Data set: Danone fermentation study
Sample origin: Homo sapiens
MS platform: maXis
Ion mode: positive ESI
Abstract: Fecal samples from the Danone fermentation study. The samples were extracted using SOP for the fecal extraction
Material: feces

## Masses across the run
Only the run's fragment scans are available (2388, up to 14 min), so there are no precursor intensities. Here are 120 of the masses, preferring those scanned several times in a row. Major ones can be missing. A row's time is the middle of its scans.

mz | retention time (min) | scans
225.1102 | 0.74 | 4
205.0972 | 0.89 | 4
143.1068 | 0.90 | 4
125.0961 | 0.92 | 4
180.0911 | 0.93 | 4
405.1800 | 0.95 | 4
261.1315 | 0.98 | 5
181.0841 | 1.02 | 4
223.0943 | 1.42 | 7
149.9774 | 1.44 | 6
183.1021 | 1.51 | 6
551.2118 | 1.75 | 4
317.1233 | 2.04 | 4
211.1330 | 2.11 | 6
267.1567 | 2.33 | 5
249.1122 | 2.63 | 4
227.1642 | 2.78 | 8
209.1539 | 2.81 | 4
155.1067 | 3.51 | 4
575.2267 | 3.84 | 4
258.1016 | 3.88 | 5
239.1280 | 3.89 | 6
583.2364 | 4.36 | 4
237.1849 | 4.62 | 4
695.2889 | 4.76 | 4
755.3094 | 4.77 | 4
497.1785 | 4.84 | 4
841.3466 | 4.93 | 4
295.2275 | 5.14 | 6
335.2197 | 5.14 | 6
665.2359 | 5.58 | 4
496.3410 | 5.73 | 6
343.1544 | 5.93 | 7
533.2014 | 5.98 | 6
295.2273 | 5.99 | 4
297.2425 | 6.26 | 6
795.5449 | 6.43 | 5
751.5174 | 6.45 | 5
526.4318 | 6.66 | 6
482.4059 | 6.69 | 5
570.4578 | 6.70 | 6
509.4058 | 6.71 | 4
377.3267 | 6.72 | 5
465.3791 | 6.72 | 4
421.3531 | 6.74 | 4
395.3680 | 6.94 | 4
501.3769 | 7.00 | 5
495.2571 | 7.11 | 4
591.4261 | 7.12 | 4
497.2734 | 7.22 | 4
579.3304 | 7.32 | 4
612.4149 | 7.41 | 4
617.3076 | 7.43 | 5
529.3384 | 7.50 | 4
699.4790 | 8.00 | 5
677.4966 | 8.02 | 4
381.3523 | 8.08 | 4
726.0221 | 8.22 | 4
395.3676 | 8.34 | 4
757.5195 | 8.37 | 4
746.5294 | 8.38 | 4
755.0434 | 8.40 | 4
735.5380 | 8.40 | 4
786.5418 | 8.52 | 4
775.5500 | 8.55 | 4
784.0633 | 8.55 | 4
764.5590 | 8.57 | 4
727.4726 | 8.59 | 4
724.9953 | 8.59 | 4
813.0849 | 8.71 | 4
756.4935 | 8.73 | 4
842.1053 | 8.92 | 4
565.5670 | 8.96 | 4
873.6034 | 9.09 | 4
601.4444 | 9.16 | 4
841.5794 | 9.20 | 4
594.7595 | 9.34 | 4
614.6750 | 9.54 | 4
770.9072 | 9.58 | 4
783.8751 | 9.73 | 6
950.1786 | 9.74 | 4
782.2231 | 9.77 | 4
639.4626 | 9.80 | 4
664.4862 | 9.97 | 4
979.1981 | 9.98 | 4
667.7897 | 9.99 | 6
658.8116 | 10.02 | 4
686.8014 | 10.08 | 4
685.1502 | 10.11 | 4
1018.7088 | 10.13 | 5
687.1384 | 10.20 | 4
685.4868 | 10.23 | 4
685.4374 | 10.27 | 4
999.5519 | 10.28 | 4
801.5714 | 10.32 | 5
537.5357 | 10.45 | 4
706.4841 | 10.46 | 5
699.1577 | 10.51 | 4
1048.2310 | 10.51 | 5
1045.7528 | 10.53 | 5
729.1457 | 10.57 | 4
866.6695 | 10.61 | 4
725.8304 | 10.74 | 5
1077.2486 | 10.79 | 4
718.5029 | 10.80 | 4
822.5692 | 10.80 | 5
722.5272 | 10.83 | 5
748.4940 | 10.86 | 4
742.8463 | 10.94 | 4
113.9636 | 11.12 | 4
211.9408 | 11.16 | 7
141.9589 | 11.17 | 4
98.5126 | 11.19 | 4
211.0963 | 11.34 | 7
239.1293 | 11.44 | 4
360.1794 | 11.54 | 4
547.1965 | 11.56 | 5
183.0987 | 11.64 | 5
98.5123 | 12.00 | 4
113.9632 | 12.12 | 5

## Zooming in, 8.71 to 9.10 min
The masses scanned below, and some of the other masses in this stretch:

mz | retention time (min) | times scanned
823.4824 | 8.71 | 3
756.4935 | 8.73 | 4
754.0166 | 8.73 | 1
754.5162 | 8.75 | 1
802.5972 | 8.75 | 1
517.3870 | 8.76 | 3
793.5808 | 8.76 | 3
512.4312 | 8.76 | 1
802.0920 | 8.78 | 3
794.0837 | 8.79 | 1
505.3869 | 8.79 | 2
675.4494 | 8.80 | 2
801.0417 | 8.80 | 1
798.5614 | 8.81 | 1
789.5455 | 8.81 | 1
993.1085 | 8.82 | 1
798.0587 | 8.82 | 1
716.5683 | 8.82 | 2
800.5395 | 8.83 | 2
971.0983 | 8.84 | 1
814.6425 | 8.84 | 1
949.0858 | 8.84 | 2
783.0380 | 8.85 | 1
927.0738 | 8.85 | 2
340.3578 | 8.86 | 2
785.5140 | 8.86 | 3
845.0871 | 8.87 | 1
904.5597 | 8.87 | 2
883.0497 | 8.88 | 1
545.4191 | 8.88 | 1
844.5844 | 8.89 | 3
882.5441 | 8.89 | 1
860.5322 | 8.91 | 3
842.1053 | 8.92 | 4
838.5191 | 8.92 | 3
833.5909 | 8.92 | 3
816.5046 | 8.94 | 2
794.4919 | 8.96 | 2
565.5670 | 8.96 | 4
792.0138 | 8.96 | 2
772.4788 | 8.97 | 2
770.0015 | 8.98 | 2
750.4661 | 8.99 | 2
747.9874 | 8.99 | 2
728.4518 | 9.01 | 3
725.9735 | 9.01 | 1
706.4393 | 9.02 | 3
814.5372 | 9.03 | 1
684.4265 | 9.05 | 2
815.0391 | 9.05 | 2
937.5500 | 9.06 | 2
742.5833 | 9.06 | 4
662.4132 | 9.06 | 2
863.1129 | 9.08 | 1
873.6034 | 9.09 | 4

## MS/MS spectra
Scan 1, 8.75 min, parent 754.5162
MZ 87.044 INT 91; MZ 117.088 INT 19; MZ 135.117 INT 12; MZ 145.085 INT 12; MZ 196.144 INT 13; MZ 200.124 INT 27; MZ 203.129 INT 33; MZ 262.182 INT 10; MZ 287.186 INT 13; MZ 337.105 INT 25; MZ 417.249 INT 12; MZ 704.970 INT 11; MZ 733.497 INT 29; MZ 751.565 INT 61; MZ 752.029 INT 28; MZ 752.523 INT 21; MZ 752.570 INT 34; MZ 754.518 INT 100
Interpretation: By mass alone: 135.117 C10H15+, 87.044 C4H7O2+.

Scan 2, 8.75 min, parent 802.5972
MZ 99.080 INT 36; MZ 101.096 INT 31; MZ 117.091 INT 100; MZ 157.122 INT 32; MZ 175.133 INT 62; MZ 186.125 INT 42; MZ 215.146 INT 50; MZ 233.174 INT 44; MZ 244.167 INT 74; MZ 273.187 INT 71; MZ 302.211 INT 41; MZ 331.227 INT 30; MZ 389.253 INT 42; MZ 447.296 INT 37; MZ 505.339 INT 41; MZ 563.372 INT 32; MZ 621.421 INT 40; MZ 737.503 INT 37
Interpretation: Unassigned.

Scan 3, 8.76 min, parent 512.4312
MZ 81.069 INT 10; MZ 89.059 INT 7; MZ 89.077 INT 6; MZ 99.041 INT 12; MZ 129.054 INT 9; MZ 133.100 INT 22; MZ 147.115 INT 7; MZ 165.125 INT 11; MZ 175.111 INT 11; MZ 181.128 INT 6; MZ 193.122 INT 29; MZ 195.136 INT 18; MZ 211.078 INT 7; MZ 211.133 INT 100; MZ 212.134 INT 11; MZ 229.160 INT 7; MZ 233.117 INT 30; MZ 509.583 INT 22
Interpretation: Ion C30H58NO5+, likely [M+NH4]+ of C30H54O5; structure open. Another ion of the same compound would help confirm this. Confidence 0.81.
Fragment ions:
- 129.054: C6H9O3+
- 175.111: C12H15O+
- 193.122: C12H17O2+
- 211.133: C12H19O3+
- 229.160: C16H21O+
- 233.117: C14H17O3+

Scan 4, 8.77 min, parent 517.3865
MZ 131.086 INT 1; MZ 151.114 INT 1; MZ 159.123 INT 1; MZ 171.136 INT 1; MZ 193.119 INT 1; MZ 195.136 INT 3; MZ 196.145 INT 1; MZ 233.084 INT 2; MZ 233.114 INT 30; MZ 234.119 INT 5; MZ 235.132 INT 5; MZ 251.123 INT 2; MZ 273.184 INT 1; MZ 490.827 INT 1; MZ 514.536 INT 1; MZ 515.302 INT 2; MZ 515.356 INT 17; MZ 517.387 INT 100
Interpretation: Appears at about the same time as scan 3, and together they fit one molecule, C30H54O5, as [M+NH4]+ there and [M+Na]+ here. The ion is then C30H54NaO5+.
Fragment ions:
- 131.086: C10H11+
- 195.136: C10H20NaO2+
- 233.114: C12H18NaO3+
- 517.387: C30H54NaO5+ (precursor)

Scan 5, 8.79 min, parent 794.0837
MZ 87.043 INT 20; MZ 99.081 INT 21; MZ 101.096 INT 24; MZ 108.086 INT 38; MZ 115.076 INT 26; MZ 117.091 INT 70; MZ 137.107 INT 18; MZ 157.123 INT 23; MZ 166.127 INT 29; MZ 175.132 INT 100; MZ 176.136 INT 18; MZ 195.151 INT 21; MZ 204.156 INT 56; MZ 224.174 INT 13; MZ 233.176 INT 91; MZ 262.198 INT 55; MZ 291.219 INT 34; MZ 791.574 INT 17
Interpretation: By mass alone: 157.123 C9H17O2+, 137.107 C8H13N2+, 117.091 C6H13O2+, 115.076 C6H11O2+, 99.081 C6H11O+.

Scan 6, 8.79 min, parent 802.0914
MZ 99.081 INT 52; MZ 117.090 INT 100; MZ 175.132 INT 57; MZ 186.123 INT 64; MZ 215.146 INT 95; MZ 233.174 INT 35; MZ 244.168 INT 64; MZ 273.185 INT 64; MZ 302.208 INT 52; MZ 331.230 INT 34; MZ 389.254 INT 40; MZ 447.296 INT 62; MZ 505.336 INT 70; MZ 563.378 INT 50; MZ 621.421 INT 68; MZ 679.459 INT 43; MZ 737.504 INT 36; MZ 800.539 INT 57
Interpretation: By mass alone: 99.081 C6H11O+.

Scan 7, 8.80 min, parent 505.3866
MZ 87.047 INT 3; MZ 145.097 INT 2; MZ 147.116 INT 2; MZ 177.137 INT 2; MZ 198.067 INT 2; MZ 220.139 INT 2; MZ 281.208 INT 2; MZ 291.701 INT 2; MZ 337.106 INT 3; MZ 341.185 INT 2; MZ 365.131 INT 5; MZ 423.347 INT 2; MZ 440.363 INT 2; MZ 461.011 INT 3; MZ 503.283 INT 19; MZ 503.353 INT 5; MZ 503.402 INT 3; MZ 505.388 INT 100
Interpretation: By mass alone: 145.097 C6H13N2O2+.

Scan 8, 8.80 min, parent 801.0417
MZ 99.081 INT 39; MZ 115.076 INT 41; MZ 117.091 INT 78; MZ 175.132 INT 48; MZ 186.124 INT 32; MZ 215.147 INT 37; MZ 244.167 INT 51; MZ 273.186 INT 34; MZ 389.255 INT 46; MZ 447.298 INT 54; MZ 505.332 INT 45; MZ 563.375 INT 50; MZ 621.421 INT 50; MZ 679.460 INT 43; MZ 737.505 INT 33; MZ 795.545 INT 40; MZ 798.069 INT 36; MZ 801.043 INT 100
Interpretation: By mass alone: 117.091 C6H13O2+, 115.076 C6H11O2+, 99.081 C6H11O+.

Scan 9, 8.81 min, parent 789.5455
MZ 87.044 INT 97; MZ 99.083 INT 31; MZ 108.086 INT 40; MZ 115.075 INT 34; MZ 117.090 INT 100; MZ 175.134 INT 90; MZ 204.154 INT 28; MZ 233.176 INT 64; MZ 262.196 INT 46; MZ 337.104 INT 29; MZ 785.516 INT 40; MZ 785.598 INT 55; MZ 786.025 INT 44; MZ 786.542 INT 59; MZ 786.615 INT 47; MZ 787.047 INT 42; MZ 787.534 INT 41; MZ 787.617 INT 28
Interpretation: By mass alone: 87.044 C4H7O2+.

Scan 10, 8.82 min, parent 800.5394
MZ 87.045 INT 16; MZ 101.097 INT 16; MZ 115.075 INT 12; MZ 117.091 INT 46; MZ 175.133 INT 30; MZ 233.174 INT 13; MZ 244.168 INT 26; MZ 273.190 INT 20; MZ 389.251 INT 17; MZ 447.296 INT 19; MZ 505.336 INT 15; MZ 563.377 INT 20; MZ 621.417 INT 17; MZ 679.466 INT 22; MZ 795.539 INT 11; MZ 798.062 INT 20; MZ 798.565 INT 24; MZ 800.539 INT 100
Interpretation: Ion formula probably C43H79NO10P+. A better scan would help confirm this.

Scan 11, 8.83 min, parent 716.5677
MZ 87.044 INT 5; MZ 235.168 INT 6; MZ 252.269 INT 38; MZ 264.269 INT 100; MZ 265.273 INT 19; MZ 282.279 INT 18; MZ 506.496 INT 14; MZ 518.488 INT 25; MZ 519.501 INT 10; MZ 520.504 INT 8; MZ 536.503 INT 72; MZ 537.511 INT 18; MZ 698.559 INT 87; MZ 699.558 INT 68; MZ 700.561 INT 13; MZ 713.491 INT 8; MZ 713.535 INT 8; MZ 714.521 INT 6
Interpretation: C40H77NO9, [M+H]+: HexCer 34:1;O3 or an isomer (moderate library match). Compound class: hexosylceramide.
Fragment ions:
- 252.269: C17H34N+
- 264.269: C18H34N+
- 282.279: C18H36NO+
- 506.496: C33H64NO2+
- 536.503: C34H66NO3+ (loss of C6H12O6)
- 698.559: C40H76NO8+ (loss of H2O)

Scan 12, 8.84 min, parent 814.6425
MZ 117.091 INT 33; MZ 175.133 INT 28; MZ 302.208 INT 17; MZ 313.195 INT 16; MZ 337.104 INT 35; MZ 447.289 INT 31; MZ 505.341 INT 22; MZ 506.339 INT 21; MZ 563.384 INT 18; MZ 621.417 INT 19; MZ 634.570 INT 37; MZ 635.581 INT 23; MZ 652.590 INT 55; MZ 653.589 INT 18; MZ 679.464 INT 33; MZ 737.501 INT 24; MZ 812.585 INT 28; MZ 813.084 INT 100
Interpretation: Ion formula probably C46H88NO10+.

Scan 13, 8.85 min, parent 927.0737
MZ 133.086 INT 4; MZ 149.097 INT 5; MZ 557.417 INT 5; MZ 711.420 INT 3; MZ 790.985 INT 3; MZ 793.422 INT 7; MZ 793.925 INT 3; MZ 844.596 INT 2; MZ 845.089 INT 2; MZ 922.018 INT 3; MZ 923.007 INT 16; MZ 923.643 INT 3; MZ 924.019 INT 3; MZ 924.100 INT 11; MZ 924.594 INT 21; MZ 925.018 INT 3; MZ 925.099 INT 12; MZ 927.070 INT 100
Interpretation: By mass alone: 149.097 C10H13O+, 133.086 C6H13O3+. Commonly read as 133.086 (polyethylene glycol unit), though other structures fit.

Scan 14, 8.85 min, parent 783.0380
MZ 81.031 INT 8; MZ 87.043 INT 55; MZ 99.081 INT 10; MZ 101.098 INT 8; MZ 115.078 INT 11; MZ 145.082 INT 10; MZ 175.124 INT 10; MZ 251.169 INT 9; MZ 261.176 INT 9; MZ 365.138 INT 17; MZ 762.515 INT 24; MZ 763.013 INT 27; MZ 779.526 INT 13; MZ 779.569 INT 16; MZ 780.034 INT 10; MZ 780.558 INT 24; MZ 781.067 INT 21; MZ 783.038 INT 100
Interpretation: By mass alone: 99.081 C6H11O+, 87.043 C4H7O2+.

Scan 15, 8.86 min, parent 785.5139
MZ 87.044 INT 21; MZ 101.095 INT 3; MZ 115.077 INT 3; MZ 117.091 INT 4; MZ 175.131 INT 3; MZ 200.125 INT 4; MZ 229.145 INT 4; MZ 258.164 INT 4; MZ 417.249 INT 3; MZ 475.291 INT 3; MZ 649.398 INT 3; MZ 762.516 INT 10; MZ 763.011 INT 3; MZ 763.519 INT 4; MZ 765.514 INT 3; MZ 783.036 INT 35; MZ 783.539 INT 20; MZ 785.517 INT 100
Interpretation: By mass alone: 87.044 C4H7O2+.

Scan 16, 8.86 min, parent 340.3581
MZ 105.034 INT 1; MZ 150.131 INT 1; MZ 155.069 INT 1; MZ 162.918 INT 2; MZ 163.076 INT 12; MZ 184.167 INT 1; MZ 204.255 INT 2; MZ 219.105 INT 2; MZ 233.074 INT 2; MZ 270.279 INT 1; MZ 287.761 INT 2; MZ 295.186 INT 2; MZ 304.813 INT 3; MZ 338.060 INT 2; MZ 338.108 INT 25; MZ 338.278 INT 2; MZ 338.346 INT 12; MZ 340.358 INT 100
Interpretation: Ion formula probably C22H46NO+. This spectrum alone may not be enough to confirm it.

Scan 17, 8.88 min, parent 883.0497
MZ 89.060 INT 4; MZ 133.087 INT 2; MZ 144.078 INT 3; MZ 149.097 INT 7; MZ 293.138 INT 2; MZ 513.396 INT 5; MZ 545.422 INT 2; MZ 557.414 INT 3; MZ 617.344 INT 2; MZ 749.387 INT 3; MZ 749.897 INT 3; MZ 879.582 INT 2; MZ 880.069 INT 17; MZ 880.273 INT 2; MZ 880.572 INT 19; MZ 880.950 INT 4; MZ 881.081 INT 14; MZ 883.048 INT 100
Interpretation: By mass alone: 149.097 C10H13O+, 133.087 C6H13O3+, 89.060 C4H9O2+. Commonly read as 89.060 (polyethylene glycol unit), though other structures fit.

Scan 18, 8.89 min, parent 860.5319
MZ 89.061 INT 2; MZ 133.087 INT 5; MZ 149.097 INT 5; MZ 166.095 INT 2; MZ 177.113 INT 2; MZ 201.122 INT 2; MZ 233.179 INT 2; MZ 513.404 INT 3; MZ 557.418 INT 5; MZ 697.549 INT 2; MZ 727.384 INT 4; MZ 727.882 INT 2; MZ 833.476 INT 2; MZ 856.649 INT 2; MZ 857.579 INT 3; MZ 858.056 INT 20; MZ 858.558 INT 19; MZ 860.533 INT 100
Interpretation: By mass alone: 149.097 C10H13O+, 89.061 C4H9O2+.

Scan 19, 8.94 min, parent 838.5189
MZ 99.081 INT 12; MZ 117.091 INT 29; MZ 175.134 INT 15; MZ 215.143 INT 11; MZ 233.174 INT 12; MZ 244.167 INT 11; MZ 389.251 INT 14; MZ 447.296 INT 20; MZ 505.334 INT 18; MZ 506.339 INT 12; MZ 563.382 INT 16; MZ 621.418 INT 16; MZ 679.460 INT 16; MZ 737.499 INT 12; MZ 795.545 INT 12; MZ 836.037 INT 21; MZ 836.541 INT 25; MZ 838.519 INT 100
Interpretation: By mass alone: 99.081 C6H11O+.

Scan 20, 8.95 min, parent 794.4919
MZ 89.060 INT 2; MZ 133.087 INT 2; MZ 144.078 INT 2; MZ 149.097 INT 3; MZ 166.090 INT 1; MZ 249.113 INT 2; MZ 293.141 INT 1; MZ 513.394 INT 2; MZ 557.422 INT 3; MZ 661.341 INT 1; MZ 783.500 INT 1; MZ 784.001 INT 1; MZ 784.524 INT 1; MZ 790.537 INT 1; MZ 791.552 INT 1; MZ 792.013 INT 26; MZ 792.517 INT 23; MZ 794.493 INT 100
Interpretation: By mass alone: 149.097 C10H13O+, 89.060 C4H9O2+.

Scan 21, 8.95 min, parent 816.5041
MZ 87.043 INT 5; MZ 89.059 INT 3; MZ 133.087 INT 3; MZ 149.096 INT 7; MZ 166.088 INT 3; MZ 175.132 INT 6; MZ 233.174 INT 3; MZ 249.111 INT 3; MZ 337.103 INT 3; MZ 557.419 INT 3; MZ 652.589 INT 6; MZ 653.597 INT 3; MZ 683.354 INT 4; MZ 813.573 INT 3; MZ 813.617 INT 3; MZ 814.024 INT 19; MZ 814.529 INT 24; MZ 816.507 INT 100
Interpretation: Not annotated.

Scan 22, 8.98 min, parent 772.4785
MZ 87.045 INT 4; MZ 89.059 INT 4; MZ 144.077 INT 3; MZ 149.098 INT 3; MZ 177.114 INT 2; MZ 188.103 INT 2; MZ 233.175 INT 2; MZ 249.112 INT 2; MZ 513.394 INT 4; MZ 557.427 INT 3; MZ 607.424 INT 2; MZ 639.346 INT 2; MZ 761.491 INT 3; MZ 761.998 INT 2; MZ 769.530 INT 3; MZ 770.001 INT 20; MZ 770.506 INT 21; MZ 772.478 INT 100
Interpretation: By mass alone: 144.077 C5H10N3O2+, 89.059 C4H9O2+. Commonly read as 89.059 (polyethylene glycol unit), though other structures fit.

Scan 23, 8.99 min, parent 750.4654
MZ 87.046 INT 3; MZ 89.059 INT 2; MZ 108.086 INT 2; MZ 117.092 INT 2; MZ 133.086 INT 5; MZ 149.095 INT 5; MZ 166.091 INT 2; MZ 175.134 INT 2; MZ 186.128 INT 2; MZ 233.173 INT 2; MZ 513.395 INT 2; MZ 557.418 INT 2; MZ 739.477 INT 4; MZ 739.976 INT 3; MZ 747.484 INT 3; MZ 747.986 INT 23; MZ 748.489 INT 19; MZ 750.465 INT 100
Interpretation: By mass alone: 117.092 C6H13O2+, 89.059 C4H9O2+.

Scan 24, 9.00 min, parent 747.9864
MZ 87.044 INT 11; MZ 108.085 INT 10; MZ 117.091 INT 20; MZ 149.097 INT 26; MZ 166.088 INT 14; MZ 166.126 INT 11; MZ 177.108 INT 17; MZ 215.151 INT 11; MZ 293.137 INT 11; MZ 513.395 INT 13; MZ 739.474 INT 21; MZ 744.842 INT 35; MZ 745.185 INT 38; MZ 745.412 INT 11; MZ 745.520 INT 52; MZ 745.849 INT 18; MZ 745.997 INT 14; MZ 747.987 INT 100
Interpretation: By mass alone: 87.044 C4H7O2+.

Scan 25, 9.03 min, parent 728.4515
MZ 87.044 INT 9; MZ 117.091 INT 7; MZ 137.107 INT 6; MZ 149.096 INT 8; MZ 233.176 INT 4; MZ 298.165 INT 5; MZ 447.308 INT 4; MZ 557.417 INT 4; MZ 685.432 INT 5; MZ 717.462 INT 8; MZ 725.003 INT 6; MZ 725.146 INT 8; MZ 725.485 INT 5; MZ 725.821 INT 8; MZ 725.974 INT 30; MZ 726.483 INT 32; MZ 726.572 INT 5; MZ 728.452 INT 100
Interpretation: By mass alone: 137.107 C8H13N2+, 87.044 C4H7O2+.

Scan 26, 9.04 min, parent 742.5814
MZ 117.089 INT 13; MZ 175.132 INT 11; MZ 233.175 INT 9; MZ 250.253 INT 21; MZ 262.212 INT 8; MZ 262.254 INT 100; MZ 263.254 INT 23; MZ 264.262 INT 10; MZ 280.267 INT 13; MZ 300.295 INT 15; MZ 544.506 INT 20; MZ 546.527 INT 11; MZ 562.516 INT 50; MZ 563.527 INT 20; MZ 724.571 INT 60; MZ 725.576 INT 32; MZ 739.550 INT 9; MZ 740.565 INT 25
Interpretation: Ion C42H80NO9+, likely [M+H]+ of C42H79NO9; structure open. Confidence 0.96. Class: Sphingolipids.
Fragment ions:
- 233.175: C12H25O4+
- 250.253: C17H32N+
- 262.254: C18H32N+
- 546.527: C36H68NO2+ (loss of C6H12O7)
- 724.571: C42H78NO8+ (loss of H2O)
- 725.576: C42H79NO8+•

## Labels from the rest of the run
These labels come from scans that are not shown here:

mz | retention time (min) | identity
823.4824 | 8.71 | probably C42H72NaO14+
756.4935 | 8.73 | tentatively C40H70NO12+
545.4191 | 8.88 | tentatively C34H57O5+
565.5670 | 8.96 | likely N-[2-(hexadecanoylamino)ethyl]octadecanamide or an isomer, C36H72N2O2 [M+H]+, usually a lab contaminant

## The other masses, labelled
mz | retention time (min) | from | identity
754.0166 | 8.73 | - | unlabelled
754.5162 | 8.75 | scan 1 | unlabelled
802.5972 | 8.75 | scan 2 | unlabelled
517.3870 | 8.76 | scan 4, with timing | probably [M+Na]+ of the molecule that gives 512.4312 (C30H54O5)
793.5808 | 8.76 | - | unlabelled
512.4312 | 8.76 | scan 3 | probably C30H54O5 [M+NH4]+
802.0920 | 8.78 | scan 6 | unlabelled
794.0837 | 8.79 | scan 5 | unlabelled
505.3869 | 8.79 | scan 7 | unlabelled
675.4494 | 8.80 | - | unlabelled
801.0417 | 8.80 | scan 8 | unlabelled
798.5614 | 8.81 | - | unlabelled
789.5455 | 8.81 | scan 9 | unlabelled
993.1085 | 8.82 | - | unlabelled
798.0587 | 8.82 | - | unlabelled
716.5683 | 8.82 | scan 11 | tentatively HexCer 34:1;O3 or an isomer, C40H77NO9 [M+H]+
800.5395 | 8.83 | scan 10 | tentatively C43H79NO10P+
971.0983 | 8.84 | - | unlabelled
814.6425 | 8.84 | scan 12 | tentatively C46H88NO10+
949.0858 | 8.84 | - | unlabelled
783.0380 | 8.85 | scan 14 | unlabelled
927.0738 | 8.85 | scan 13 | unlabelled
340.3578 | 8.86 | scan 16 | tentatively C22H46NO+
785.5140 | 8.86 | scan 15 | unlabelled
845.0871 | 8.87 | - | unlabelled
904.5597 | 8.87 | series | likely an ethoxylated polymer, one of a series with steps of C2H4O
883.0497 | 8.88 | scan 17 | unlabelled
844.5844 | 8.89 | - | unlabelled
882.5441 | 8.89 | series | likely an ethoxylated polymer, one of a series with steps of C2H4O
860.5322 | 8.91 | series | likely an ethoxylated polymer, one of a series with steps of C2H4O
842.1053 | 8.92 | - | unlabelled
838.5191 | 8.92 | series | likely an ethoxylated polymer, one of a series with steps of C2H4O
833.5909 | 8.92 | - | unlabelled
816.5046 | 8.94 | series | likely an ethoxylated polymer, one of a series with steps of C2H4O
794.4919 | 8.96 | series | likely an ethoxylated polymer, one of a series with steps of C2H4O
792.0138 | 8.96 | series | likely an ethoxylated polymer, one of a series with steps of C2H4O
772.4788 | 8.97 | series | likely an ethoxylated polymer, one of a series with steps of C2H4O
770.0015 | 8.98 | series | likely an ethoxylated polymer, one of a series with steps of C2H4O
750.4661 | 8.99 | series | likely an ethoxylated polymer, one of a series with steps of C2H4O
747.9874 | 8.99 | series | likely an ethoxylated polymer, one of a series with steps of C2H4O
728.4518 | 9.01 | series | likely an ethoxylated polymer, one of a series with steps of C2H4O
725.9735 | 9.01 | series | likely an ethoxylated polymer, one of a series with steps of C2H4O
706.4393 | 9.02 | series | likely an ethoxylated polymer, one of a series with steps of C2H4O
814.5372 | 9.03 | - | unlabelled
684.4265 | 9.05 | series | likely an ethoxylated polymer, one of a series with steps of C2H4O
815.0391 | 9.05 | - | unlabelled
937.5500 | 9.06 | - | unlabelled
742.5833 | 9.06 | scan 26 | probably C42H79NO9 [M+H]+
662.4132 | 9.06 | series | likely an ethoxylated polymer, one of a series with steps of C2H4O
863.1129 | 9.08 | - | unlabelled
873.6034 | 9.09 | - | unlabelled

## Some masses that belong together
- At 8.76 min, 2 masses probably come from one molecule, C30H54O5: 512.4312 [M+NH4]+ and 517.3870 [M+Na]+.